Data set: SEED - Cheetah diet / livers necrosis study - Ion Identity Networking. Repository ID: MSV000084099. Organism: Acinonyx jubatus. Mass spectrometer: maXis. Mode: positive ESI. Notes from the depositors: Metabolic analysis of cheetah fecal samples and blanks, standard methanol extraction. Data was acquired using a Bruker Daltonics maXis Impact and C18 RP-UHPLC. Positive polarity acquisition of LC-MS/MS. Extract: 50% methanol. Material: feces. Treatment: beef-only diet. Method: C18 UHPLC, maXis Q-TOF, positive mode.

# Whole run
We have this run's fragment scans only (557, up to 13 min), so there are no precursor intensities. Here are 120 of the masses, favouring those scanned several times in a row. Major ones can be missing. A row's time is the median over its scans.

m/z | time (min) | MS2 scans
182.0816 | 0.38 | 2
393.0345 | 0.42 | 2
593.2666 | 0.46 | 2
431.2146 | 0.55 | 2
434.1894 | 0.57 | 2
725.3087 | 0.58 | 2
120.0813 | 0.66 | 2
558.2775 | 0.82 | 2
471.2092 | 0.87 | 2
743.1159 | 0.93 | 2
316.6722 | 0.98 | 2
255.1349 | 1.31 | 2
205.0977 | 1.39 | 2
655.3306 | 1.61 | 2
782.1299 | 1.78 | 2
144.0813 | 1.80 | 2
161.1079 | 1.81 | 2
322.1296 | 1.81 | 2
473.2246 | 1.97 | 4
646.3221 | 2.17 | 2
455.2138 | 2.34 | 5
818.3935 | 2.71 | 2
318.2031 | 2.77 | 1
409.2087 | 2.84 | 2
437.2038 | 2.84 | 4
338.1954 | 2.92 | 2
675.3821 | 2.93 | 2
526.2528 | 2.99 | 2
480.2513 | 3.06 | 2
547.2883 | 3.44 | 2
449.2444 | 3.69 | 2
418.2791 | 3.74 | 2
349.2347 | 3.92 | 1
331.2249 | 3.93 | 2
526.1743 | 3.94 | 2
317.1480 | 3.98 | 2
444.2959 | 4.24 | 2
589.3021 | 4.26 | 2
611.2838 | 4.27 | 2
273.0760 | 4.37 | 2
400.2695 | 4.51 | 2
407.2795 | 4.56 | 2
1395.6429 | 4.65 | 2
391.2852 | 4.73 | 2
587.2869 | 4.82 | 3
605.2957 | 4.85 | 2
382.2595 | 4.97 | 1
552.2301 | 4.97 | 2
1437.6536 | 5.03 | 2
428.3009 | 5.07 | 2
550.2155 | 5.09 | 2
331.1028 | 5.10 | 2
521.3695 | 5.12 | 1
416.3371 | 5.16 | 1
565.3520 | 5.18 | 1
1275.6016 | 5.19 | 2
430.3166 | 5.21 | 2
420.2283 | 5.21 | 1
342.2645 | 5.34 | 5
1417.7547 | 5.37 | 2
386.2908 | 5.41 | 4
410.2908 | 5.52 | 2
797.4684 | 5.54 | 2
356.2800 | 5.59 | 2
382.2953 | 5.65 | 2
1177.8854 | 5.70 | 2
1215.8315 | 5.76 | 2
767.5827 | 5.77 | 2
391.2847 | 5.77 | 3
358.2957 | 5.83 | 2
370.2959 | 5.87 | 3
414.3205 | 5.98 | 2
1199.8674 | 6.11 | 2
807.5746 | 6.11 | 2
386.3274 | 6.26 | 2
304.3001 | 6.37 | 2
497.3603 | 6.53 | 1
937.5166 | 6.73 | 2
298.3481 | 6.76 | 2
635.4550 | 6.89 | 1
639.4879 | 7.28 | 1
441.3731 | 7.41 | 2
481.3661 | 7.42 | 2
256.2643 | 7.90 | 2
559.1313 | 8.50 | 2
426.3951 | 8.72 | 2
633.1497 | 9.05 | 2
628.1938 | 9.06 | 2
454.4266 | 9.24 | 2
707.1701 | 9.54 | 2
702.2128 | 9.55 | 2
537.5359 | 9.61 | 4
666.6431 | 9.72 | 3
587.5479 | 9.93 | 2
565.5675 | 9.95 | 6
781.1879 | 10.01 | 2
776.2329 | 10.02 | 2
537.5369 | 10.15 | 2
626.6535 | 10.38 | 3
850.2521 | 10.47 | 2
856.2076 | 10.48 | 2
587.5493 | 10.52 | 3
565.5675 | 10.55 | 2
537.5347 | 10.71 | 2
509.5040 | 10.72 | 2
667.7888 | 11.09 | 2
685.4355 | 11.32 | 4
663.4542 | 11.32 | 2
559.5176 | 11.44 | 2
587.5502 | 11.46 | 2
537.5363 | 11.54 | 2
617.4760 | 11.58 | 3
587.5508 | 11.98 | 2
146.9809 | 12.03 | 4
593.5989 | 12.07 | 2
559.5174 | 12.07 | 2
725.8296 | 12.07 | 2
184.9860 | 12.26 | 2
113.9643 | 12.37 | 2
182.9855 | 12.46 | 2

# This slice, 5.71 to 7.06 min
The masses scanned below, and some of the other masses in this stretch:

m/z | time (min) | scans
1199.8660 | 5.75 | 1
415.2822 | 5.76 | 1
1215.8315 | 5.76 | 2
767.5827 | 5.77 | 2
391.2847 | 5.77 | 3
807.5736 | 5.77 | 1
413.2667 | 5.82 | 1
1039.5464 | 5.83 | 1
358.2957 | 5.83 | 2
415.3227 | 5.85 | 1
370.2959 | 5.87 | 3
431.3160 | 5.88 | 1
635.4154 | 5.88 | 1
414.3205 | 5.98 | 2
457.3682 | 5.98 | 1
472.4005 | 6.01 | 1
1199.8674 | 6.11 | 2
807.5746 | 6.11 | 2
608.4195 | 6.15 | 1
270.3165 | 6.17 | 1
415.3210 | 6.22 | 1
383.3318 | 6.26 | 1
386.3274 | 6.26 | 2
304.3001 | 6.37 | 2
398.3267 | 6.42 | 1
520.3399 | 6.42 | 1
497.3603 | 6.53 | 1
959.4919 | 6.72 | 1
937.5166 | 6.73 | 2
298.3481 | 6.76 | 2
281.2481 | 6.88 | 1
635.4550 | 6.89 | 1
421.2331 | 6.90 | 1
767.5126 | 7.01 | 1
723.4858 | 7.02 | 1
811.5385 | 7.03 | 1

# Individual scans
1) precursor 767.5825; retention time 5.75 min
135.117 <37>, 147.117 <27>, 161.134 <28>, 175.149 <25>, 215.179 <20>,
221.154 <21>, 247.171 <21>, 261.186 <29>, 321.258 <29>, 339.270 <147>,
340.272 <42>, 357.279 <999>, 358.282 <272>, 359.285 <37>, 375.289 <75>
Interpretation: Fragments: 375.289 C24H39O3+, 357.279 C24H37O2+, 339.270 C24H35O+. C48H79O7+; most likely C48H78O7 as [M+H]+. No structure assigned. Confidence 0.91. Likely class: Steroids and steroid derivatives.
Structure candidates for C48H78O7 [M+H]+, most likely first: CC(CCC(=O)OC1CCC2(C)C(C1)CC(O)C1C2CCC2(C)C(C(C)CCC(=O)O)CCC12)C1CCC2C3C(O)CC4CC(O)CCC4(C)C3CCC12C (0.12) | CC(CCC(=O)OC1CCC2(C)C(CCC3C2CC(O)C2(C)C(C(C)CCC(=O)O)CCC32)C1)C1CCC2C3CCC4CC(O)CCC4(C)C3CC(O)C12C (0.08) | CC(CCC(=O)O)C1CCC2C3C(O)CC4CC(OC(=O)CCC(C)C5CCC6C7CCC8CC(O)CCC8(C)C7CC(O)C56C)CCC4(C)C3CCC12C (0.03) | CC(CCC(=O)OC1CCC2(C)C(C1)CC(O)C1C2CCC2(C)C(C(C)CCC(=O)O)CCC12)C1CCC2C3CC(O)C4CC(O)CCC4(C)C3CCC12C (0.03) | CC(CCC(=O)OC1CC2CC(O)CCC2(C)C2CCC3(C)C(C(C)CCC(=O)O)CCC3C12)C1CCC2C3C(O)CC4CC(O)CCC4(C)C3CCC12C (0.03) | not listed (0.71)

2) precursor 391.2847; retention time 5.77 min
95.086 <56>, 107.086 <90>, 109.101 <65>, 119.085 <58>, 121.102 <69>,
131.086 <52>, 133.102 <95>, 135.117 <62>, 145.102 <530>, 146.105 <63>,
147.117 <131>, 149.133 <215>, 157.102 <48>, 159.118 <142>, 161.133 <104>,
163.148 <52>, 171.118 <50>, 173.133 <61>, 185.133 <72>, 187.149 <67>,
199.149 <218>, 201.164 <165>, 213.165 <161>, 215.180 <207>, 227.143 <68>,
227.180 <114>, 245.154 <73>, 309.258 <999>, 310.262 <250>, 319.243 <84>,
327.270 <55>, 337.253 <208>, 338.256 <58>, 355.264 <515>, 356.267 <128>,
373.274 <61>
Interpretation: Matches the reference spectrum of 12-Ketolithocholic acid. Formula C24H38O4, ion [M+H]+, structure CC(CCC(=O)O)C1CCC2C3CCC4CC(O)CCC4(C)C3CC(=O)C12C. Compound class: Lipids and lipid-like molecules / Steroids and steroid derivatives.

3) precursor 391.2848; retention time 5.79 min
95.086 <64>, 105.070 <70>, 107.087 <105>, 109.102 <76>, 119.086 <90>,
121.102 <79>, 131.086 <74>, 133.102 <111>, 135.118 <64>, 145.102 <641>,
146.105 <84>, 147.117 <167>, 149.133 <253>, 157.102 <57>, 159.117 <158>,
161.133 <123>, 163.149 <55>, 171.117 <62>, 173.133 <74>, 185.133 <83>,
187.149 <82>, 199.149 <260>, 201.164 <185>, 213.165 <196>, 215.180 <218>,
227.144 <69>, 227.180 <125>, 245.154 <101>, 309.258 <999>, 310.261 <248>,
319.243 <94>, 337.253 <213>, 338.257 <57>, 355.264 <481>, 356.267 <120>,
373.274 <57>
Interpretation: Losses: H4O2 (two waters) to 355.264. 12-Ketolithocholic acid, C24H38O4, [M+H]+, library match (level 2). SMILES CC(CCC(=O)O)C1CCC2C3CCC4CC(O)CCC4(C)C3CC(=O)C12C

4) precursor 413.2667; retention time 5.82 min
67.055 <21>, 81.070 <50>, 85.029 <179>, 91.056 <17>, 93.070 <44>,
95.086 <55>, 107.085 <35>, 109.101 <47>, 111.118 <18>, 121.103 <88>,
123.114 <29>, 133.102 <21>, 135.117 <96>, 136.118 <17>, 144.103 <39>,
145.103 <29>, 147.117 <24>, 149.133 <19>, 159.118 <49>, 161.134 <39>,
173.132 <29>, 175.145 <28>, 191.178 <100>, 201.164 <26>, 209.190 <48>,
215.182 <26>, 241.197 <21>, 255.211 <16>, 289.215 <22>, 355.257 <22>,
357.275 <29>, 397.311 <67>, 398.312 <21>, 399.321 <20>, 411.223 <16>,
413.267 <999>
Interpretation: Appears at about the same time as scan 2, and together they fit one molecule, C24H38O4, as [M+H]+ there and [M+Na]+ here. That would make the ion C24H38NaO4+.

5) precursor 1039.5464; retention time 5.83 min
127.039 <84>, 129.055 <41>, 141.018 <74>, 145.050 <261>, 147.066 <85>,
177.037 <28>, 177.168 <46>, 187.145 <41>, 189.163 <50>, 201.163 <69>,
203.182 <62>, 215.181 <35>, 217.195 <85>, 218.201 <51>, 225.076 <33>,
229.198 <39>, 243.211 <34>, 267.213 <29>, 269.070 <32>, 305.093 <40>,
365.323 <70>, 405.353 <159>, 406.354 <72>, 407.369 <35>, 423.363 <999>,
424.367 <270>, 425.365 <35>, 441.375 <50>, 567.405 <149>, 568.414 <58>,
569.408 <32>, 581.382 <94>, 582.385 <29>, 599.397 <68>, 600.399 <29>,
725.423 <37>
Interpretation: Likely 3-Rha(1-2)Ara(1-2)GluA-22-DDMP Soyasaponenol B (NMR), CC1=C(O)C(=O)CC(OC2CC(C)(C)CC3C4=CCC5C6(C)CCC(OC7OC(C(=O)O)C(O)C(O)C7OC7OCC(O)C(O)C7OC7OC(C)C(O)C(O)C7O)C(C)(CO)C6CCC5(C)C4(C)CCC23C)O1 or a close isomer (C53H82O20, [M+H]+). Confidence 0.79. Likely class: Organooxygen compounds.

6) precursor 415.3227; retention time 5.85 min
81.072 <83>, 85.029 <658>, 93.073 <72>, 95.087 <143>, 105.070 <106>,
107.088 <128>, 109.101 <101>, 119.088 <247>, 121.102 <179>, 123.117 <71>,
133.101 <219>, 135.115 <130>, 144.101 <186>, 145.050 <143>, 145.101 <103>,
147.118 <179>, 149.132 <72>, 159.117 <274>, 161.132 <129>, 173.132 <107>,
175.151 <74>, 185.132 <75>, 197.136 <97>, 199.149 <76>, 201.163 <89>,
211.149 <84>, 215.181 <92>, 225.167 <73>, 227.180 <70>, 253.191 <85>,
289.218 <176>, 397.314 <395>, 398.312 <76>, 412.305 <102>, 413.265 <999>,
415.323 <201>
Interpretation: Best ion formula, uncertain: C27H43O3+. A better scan would help confirm this.

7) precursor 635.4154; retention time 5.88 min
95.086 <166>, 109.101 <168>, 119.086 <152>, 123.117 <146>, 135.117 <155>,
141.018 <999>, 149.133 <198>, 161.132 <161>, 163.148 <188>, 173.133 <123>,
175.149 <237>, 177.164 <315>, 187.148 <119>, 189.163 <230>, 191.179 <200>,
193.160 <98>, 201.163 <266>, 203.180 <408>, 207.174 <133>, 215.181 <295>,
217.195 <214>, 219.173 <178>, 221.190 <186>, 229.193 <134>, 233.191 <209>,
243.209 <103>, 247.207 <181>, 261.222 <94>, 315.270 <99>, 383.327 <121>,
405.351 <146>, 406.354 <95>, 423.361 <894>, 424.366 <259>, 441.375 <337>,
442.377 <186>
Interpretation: C36H59O9+; most likely C36H58O9 as [M+H]+. No structure assigned. Confidence 0.85.
Structure candidates for C36H58O9 [M+H]+, most likely first: soyasapogenol B 3-O-beta-glucuronide, CC1(C)CC(O)C2(C)CCC3(C)C(=CCC4C5(C)CCC(OC6OC(C(=O)O)C(O)C(O)C6O)C(C)(CO)C5CCC43C)C2C1 (0.17) | not listed (0.83)

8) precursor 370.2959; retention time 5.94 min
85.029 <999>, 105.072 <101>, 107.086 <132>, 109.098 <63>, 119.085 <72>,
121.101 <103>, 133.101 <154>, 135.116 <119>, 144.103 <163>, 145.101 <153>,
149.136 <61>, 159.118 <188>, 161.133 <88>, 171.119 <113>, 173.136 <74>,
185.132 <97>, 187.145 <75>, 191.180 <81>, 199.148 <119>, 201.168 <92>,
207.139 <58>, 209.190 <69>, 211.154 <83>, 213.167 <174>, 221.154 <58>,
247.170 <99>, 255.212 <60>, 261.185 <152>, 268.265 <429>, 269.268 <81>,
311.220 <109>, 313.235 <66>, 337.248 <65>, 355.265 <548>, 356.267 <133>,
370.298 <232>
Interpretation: Fragments: 268.265 C17H34NO+, 159.118 C12H15+, 145.101 C11H13+, 144.103 C7H14NO2+, 133.101 C10H13+, 85.029 C4H5O2+. Probably CAR 14:1, C21H40NO4, as [M]+. Confidence 0.73.

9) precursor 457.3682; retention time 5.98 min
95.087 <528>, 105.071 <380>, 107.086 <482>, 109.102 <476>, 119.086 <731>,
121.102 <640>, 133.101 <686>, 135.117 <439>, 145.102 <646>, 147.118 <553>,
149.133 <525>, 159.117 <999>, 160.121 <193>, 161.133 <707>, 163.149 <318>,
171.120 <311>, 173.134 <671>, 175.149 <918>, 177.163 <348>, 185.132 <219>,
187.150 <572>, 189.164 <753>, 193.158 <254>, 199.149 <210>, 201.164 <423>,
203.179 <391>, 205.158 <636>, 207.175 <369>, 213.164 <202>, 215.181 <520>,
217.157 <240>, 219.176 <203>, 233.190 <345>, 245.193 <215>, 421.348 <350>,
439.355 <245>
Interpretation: C30H49O3+; most likely C30H48O3 as [M+H]+. No structure assigned. Confidence 0.74.

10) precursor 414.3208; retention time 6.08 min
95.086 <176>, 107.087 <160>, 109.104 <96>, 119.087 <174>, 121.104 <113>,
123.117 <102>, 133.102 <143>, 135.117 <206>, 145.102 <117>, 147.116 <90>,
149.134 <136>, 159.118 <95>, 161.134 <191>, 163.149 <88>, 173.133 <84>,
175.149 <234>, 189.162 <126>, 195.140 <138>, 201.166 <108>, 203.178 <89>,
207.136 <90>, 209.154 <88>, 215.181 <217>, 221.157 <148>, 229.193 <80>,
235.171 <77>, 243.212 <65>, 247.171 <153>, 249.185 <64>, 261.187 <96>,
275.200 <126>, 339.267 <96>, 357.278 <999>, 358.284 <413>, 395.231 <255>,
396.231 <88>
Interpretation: The ion is C23H44NO5+. A better scan would help confirm this.

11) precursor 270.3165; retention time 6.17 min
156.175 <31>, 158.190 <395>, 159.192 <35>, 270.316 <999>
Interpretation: Assigned product ions: 158.190 C10H24N+, 156.175 C10H22N+. Likely Dimethyldioctylammonium, CCCCCCCC[N+](C)(C)CCCCCCCC (C18H40N, [M]+). Confidence 0.83.
Structure candidates for C18H40N [M]+, most likely first: Dimethyldioctylammonium, CCCCCCCC[N+](C)(C)CCCCCCCC (0.83) | not listed (0.17)

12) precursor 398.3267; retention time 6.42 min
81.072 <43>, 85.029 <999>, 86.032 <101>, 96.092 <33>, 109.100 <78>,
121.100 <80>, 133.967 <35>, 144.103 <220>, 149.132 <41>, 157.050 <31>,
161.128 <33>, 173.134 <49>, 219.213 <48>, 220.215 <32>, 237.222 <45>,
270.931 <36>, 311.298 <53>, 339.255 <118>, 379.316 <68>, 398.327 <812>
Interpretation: Assigned product ions: 339.255 C20H35O4+, 173.134 C13H17+, 144.103 C7H14NO2+, 85.029 C4H5O2+. Fragments are those of a acylcarnitine. Mass fits CAR 16:1, C23H43NO4, as [M+H]+.

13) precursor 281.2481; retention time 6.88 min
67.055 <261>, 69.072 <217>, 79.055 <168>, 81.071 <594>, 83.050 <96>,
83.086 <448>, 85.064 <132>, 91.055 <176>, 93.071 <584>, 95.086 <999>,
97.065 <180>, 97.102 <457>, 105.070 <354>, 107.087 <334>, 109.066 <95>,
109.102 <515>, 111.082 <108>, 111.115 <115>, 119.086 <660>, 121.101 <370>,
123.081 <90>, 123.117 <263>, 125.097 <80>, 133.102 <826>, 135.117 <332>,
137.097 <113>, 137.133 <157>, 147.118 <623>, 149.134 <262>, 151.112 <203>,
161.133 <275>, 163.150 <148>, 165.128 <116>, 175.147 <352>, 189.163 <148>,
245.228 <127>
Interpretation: Fragment formulas: 133.102 C10H13+, 119.086 C9H11+, 95.086 C7H11+. The ion is C18H33O2+. Confidence 1.00. Likely class: Fatty Acyls.

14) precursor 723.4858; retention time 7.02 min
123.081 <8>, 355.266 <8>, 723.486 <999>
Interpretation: Best ion formula, uncertain: C35H72NaO13+. This ion alone may not settle the call. Confidence 0.70.

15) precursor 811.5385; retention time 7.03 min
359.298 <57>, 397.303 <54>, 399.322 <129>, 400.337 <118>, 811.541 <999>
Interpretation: Best ion formula, uncertain: C39H80NaO15+. This ion alone may not settle the call.

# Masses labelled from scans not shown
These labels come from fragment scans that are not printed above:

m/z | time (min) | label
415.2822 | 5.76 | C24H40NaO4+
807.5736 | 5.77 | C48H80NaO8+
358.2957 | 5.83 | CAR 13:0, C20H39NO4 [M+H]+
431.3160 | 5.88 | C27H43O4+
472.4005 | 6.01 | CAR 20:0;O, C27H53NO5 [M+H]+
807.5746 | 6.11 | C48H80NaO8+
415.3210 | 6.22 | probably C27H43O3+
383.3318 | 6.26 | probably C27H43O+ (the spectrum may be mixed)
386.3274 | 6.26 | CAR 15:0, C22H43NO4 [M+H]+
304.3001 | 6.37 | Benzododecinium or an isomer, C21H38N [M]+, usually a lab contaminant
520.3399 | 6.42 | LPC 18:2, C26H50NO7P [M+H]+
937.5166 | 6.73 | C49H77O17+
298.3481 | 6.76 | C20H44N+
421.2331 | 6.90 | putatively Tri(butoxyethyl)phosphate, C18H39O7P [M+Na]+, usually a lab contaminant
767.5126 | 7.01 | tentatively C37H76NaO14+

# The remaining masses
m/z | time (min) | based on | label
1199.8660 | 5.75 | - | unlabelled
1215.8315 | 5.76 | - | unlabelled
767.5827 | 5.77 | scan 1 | probably C48H78O7 [M+H]+
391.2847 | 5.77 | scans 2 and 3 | putatively 12-Ketolithocholic acid, C24H38O4 [M+H]+
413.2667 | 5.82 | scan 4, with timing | probably [M+Na]+ of the molecule that gives 391.2847 (putatively 12-Ketolithocholic acid)
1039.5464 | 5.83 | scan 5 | likely 3-Rha(1-2)Ara(1-2)GluA-22-DDMP Soyasaponenol B (NMR) or an isomer, C53H82O20 [M+H]+
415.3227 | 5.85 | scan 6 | tentatively C27H43O3+
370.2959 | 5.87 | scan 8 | likely CAR 14:1, C21H40NO4 [M]+
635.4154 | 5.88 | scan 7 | probably C36H58O9 [M+H]+
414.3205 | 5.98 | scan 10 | probably C23H44NO5+
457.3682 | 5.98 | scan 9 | probably C30H48O3 [M+H]+
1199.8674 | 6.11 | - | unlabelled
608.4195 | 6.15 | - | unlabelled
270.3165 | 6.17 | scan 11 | likely Dimethyldioctylammonium, C18H40N [M]+, usually a lab contaminant
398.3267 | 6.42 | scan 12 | CAR 16:1, C23H43NO4 [M+H]+
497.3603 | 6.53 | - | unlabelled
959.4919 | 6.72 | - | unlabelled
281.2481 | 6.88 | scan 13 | C18H33O2+
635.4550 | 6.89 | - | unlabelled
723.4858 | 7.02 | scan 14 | tentatively C35H72NaO13+
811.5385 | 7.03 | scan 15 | tentatively C39H80NaO15+

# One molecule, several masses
- At 5.77 min, 2 masses probably come from one molecule, putatively 12-Ketolithocholic acid (C24H38O4): 391.2847 [M+H]+ and 413.2667 [M+Na]+.